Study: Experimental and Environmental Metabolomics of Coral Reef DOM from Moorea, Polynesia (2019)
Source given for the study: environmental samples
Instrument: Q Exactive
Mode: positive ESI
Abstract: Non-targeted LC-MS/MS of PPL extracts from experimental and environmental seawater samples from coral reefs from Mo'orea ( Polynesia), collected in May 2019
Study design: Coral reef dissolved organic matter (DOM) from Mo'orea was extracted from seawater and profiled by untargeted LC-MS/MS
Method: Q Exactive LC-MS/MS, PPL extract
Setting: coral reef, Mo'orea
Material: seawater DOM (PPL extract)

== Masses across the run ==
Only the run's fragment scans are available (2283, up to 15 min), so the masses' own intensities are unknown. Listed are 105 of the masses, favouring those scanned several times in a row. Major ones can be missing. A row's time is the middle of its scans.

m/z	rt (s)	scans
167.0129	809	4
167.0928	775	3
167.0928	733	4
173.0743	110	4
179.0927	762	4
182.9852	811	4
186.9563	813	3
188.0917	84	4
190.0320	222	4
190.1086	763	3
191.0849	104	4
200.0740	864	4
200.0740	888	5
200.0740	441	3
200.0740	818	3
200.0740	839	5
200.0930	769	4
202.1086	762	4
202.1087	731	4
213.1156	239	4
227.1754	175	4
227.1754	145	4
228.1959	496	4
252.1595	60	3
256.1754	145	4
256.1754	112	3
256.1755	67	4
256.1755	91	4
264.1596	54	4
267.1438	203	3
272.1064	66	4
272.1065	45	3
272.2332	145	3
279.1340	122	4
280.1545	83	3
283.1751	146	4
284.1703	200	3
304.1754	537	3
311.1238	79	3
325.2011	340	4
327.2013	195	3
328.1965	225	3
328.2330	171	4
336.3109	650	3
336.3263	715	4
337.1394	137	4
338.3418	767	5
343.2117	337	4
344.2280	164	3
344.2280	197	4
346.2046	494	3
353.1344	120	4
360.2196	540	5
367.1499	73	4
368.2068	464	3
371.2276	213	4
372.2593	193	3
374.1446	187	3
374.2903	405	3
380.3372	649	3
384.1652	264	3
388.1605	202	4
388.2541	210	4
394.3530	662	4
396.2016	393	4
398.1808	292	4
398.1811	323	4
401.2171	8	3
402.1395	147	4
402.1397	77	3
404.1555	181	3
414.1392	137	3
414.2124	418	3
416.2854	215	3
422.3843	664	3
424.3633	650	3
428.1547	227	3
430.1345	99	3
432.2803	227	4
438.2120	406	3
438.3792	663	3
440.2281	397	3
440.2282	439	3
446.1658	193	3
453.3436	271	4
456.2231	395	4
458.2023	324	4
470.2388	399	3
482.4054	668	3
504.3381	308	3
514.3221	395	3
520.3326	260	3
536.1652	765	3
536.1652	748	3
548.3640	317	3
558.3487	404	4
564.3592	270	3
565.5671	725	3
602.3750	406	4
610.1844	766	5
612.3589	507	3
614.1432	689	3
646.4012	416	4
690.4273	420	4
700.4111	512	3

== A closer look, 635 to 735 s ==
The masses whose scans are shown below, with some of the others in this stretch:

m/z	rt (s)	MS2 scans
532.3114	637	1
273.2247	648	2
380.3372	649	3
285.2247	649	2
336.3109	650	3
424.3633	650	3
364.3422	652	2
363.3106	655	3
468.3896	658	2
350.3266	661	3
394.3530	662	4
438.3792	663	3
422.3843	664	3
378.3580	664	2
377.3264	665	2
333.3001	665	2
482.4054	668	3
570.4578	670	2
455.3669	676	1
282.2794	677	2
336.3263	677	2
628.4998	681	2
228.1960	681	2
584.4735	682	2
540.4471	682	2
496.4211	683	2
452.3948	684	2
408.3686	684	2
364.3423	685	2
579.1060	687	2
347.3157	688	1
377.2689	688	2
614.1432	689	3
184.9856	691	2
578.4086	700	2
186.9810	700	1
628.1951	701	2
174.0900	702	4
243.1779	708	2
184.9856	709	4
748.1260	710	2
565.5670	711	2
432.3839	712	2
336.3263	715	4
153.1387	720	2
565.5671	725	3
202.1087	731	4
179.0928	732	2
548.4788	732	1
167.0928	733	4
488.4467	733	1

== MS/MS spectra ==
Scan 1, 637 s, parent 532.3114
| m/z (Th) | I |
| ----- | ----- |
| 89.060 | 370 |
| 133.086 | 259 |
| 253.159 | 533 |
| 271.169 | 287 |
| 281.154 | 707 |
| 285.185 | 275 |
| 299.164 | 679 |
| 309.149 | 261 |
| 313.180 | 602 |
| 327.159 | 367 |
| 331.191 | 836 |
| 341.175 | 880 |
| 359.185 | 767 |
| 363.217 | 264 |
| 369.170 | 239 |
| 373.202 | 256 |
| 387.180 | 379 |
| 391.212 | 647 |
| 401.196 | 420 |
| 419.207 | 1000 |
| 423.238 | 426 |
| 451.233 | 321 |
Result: Tentative composition C26H46NO10+. This scan alone may not settle the call. Much of the strong signal is not assigned to this ion.

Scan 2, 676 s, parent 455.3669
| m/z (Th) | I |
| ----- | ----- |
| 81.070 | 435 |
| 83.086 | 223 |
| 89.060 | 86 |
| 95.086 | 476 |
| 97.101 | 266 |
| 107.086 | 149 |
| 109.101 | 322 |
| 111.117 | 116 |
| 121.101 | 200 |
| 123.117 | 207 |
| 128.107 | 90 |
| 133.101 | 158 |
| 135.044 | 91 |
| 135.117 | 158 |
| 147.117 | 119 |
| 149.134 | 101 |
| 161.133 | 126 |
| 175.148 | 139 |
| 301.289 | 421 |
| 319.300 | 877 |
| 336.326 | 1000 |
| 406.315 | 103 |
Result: Candidate ion formulas, none certain: C26H51N2O2S+ 0.21. Fragments with one fitting formula: 161.133 C12H17+, 147.117 C11H15+, 135.117 C10H15+, 133.101 C10H13+, 128.107 C7H14NO+, 123.117 C9H15+, 121.101 C9H13+, 111.117 C8H15+, 109.101 C8H13+, 107.086 C8H11+, 97.101 C7H13+, 95.086 C7H11+, 89.060 C4H9O2+, 83.086 C6H11+, 81.070 C6H9+.

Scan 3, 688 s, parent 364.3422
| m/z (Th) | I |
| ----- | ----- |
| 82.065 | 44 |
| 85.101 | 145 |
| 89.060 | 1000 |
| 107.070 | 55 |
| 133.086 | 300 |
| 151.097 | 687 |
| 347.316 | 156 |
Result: [M+NH4]+ of C20H42O4; a weak lead is 2-[2-(2-tetradecoxyethoxy)ethoxy]ethanol, CCCCCCCCCCCCCCOCCOCCOCCO or something close to it. Confidence 0.61.
Assigned peaks: 347.316 C20H43O4+ loss of NH3; 151.097 C6H15O4+; 107.070 C4H11O3+; 85.101 C6H13+

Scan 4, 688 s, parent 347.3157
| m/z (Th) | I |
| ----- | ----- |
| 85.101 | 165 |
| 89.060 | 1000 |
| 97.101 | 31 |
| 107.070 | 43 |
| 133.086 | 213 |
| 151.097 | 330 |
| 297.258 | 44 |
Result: Appears at about the same time as scan 3, and the two masses fit one molecule, C20H42O4, as [M+NH4]+ there and [M+H]+ here. Likely 2-[2-(2-tetradecoxyethoxy)ethoxy]ethanol, CCCCCCCCCCCCCCOCCOCCOCCO or a close isomer (C20H42O4, [M+H]+). Confidence 0.72.
Assigned peaks: 151.097 C6H15O4+; 107.070 C4H11O3+; 85.101 C6H13+

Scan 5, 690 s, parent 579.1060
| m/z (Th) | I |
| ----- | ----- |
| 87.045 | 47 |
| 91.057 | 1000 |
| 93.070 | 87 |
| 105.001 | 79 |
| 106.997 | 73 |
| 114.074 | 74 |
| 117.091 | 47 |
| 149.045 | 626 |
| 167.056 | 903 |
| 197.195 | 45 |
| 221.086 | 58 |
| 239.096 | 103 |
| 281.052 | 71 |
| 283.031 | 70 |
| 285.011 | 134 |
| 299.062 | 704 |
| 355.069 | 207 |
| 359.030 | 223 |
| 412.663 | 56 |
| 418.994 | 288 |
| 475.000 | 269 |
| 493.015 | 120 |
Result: Reads as siloxane background ion. Confidence 0.95.

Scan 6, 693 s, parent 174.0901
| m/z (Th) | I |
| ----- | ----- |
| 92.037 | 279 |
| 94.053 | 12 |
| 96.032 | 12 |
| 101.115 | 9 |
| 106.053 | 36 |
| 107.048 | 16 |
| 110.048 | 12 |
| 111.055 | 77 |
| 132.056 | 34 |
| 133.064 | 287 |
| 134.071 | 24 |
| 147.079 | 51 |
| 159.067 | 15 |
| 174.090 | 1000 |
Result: Neutral losses: HCN to 147.079. Fragments with one fitting formula: 159.067 C8H7N4+, 134.071 C7H8N3+, 132.056 C7H6N3+.

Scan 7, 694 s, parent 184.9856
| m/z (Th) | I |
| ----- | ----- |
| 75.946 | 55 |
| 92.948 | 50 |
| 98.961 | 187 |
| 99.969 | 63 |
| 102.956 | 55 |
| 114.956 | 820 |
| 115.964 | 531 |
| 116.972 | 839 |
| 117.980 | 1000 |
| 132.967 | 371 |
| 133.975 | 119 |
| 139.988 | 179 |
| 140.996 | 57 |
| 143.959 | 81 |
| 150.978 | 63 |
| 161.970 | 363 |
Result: Reads as inorganic or metal-containing ion. Confidence 0.80.

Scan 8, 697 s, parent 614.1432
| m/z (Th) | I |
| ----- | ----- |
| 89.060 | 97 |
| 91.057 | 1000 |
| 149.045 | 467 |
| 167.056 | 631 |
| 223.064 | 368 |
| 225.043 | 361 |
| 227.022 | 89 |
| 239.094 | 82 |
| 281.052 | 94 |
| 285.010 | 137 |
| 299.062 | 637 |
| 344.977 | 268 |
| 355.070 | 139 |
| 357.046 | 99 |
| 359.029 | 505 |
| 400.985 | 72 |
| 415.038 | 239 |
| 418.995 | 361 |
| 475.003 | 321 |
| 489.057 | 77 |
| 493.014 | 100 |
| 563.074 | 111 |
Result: Reads as siloxane background ion. Confidence 0.95.

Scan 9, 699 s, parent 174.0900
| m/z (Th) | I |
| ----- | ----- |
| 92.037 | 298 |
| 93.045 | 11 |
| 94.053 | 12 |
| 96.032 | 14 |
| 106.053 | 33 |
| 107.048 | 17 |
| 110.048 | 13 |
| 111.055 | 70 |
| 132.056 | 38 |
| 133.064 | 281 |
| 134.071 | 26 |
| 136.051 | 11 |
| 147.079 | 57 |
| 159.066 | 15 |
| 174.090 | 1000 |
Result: Neutral losses: HCN to 147.079. Fragments with one fitting formula: 159.066 C8H7N4+, 134.071 C7H8N3+, 132.056 C7H6N3+.

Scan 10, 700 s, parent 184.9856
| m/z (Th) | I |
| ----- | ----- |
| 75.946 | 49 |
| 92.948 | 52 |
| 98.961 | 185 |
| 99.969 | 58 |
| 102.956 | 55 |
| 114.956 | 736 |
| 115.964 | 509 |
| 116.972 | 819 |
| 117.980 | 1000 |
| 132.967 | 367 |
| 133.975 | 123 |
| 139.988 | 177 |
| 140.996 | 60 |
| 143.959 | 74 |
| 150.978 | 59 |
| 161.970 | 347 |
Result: Reads as inorganic or metal-containing ion. Confidence 0.80.

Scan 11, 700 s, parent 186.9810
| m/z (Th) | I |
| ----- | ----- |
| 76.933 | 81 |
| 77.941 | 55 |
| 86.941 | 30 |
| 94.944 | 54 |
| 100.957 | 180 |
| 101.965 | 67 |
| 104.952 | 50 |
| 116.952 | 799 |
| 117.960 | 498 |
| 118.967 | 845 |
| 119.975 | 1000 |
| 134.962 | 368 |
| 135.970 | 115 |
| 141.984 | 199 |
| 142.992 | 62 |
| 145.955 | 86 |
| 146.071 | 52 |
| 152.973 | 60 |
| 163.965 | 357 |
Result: Reads as inorganic or metal-containing ion. Confidence 0.80.

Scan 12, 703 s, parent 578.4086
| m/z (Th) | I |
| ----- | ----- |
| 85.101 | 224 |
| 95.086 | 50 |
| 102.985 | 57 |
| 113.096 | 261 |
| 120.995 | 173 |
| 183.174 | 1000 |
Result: C30H60NO7S+; most likely C30H56O7S as [M+NH4]+. No structure assigned. This scan alone may not settle the call. Confidence 0.91.
Assigned peaks: 183.174 C12H23O+; 120.995 C3H5O3S+; 113.096 C7H13O+; 102.985 C3H3O2S+; 95.086 C7H11+; 85.101 C6H13+

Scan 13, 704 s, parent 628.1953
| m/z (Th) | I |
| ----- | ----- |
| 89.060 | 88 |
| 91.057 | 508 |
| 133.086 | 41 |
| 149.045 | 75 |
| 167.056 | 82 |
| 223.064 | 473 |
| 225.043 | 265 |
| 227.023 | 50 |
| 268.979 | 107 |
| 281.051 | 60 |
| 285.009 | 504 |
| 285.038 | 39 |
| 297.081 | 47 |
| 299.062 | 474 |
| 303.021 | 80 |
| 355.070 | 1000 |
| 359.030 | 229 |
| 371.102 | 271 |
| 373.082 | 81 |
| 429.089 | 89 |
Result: Reads as siloxane background ion. Confidence 0.95.

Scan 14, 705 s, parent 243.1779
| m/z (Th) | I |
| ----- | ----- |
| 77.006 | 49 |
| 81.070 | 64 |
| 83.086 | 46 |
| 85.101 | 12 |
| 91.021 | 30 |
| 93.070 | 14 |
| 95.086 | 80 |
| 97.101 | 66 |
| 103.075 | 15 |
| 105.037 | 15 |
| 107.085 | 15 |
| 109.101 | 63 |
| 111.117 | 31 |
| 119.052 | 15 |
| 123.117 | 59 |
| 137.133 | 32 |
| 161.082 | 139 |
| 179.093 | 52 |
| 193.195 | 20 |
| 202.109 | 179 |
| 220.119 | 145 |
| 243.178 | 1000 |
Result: C14H27OS+; most likely C14H26OS as [M+H]+. No structure assigned. This scan alone may not settle the call. Confidence 0.73.
Assigned peaks: 243.178 C14H27OS+ (precursor); 193.195 C14H25+ loss of H2OS; 137.133 C10H17+; 123.117 C9H15+; 119.052 C5H11OS+; 111.117 C8H15+; 109.101 C8H13+; 107.085 C8H11+; 105.037 C4H9OS+; 97.101 C7H13+; 95.086 C7H11+; 93.070 C7H9+; 91.021 C3H7OS+; 85.101 C6H13+; 83.086 C6H11+; 81.070 C6H9+; 77.006 C2H5OS+

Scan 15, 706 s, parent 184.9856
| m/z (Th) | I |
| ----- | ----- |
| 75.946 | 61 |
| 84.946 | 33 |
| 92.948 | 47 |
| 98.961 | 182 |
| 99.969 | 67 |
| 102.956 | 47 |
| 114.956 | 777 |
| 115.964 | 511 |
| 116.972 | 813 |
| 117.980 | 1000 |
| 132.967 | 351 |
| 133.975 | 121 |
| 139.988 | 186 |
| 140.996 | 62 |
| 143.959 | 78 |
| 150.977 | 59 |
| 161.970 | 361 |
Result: Reads as inorganic or metal-containing ion. Confidence 0.80.

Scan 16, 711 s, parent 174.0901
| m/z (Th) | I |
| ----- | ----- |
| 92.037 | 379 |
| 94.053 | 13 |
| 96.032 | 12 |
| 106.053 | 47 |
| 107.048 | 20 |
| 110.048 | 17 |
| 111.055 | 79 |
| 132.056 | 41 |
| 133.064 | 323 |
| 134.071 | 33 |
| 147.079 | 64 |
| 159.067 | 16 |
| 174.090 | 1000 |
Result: Neutral losses: HCN to 147.079. Fragments with one fitting formula: 134.071 C7H8N3+, 132.056 C7H6N3+.

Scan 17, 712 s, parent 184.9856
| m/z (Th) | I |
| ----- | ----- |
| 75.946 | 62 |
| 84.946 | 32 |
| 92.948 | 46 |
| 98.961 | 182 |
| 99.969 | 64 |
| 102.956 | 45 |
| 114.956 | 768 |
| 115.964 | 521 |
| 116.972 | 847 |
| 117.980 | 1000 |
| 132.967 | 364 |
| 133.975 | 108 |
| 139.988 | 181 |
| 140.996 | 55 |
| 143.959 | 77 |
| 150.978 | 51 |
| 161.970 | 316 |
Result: Reads as inorganic or metal-containing ion. Confidence 0.80.

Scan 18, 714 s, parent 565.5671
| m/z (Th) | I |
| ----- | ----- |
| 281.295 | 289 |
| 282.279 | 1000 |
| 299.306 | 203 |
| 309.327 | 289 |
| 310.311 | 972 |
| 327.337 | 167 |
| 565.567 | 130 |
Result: Likely N-[2-(hexadecanoylamino)ethyl]octadecanamide, CCCCCCCCCCCCCCCCCC(=O)NCCNC(=O)CCCCCCCCCCCCCCC or a close isomer (C36H72N2O2, [M+H]+). Confidence 0.73. Class: Fatty Acyls.
Assigned peaks: 565.567 C36H73N2O2+ (precursor); 327.337 C20H43N2O+; 310.311 C20H40NO+; 309.327 C20H41N2+; 299.306 C18H39N2O+; 282.279 C18H36NO+; 281.295 C18H37N2+

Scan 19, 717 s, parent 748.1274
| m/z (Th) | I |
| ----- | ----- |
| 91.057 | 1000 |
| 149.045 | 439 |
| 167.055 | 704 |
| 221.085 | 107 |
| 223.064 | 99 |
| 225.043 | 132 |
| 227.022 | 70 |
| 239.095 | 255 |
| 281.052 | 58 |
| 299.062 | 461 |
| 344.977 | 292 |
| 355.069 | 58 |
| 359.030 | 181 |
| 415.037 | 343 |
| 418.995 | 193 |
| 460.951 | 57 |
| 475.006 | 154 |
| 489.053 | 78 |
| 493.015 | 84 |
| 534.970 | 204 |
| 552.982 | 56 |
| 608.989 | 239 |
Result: Reads as siloxane background ion. Confidence 0.95.

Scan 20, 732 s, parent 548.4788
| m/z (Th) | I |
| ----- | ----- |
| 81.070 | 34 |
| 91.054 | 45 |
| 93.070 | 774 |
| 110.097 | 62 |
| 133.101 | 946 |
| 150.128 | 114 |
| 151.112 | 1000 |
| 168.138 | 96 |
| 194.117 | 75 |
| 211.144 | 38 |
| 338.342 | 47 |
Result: Tentative composition C33H62N3O3+. Another ion of the same compound would help confirm this. Confidence 0.83.
Assigned peaks: 338.342 C22H44NO+; 194.117 C11H16NO2+; 168.138 C10H18NO+; 151.112 C10H15O+; 150.128 C10H16N+; 133.101 C10H13+; 110.097 C7H12N+; 93.070 C7H9+; 91.054 C7H7+

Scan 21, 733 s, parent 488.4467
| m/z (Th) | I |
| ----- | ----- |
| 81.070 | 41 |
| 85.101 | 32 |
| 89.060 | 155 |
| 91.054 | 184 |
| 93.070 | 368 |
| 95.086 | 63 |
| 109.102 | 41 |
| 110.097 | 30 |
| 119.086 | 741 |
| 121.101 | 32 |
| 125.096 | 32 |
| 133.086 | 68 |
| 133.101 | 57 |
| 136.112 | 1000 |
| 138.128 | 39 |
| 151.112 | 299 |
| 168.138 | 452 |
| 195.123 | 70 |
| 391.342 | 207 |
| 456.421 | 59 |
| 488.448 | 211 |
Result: Tentative composition C32H58NO2+. Confidence 0.69.
Assigned peaks: 488.448 C32H58NO2+ (precursor); 456.421 C31H54NO+ loss of CH4O; 168.138 C10H18NO+; 151.112 C10H15O+; 136.112 C9H14N+; 133.101 C10H13+; 119.086 C9H11+; 109.102 C8H13+; 95.086 C7H11+; 93.070 C7H9+; 91.054 C7H7+; 81.070 C6H9+

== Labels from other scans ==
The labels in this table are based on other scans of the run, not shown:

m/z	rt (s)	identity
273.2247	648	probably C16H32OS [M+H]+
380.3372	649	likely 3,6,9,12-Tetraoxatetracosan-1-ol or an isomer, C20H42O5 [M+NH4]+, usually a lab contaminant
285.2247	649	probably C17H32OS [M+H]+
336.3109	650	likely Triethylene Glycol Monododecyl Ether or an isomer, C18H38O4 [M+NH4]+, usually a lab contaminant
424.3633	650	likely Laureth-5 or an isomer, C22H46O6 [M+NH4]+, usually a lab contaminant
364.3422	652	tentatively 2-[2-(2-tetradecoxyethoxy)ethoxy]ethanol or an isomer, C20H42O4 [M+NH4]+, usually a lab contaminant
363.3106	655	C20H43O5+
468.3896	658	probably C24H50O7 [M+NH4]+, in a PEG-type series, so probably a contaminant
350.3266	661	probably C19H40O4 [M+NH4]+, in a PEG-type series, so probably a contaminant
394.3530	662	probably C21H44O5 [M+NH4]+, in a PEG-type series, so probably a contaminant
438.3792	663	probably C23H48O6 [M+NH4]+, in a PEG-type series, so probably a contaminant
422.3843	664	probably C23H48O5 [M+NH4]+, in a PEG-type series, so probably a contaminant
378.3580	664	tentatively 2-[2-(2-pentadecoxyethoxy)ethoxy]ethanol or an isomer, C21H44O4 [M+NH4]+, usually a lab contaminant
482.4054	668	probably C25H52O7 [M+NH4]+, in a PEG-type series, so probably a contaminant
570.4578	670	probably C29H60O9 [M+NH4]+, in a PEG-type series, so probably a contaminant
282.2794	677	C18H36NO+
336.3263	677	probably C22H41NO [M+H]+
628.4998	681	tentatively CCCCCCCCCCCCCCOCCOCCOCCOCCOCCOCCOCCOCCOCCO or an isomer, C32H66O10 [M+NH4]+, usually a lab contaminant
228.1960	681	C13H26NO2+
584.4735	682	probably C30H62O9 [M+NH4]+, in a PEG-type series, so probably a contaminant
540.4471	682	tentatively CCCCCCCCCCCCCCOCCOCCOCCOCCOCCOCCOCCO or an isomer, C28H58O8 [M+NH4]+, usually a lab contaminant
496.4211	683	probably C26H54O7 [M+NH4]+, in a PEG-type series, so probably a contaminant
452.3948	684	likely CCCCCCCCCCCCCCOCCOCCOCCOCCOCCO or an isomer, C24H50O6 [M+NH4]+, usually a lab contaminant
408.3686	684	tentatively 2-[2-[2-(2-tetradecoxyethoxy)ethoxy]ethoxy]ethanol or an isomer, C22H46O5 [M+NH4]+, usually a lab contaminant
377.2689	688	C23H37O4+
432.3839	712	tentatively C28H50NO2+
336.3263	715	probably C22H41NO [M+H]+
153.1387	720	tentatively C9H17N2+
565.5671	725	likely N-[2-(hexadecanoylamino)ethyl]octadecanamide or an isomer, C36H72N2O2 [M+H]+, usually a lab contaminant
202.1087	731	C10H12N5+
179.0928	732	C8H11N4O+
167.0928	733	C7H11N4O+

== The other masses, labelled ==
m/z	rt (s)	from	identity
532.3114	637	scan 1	tentatively C26H46NO10+ (the spectrum may be mixed)
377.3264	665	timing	probably [M+H]+ of the molecule that gives 394.3530 (C21H44O5), in a PEG-type series, so probably a contaminant
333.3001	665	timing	probably [M+H]+ of the molecule that gives 350.3266 (C19H40O4), in a PEG-type series, so probably a contaminant
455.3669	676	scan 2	unassigned
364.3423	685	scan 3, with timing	probably [M+NH4]+ of the molecule that gives 347.3157 (likely 2-[2-(2-tetradecoxyethoxy)ethoxy]ethanol or an isomer), usually a lab contaminant
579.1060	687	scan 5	probably a siloxane background ion
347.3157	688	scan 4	likely 2-[2-(2-tetradecoxyethoxy)ethoxy]ethanol or an isomer, C20H42O4 [M+H]+, usually a lab contaminant
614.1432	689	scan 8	probably a siloxane background ion
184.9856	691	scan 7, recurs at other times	probably an inorganic or metal-containing ion (perhaps background, or a peak's tail)
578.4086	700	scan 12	probably C30H56O7S [M+NH4]+
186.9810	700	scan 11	probably an inorganic or metal-containing ion
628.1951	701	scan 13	probably a siloxane background ion
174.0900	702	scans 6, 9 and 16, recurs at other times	unassigned (perhaps background, or a peak's tail)
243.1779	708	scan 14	probably C14H26OS [M+H]+
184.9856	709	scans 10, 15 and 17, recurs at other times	probably an inorganic or metal-containing ion (perhaps background, or a peak's tail)
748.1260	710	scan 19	probably a siloxane background ion
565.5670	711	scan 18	likely N-[2-(hexadecanoylamino)ethyl]octadecanamide or an isomer, C36H72N2O2 [M+H]+, usually a lab contaminant
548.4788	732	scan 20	tentatively C33H62N3O3+
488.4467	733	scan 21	tentatively C32H58NO2+

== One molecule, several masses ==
- At 661 s, 2 masses probably come from one molecule, C19H40O4, in a PEG-type series, so probably a contaminant: 350.3266 [M+NH4]+ and 333.3001 [M+H]+.
- At 662 s, 2 masses probably come from one molecule, C21H44O5, in a PEG-type series, so probably a contaminant: 394.3530 [M+NH4]+ and 377.3264 [M+H]+.
- At 688 s, 2 masses probably come from one molecule, likely 2-[2-(2-tetradecoxyethoxy)ethoxy]ethanol or an isomer (C20H42O4), usually a lab contaminant: 347.3157 [M+H]+ and 364.3423 [M+NH4]+.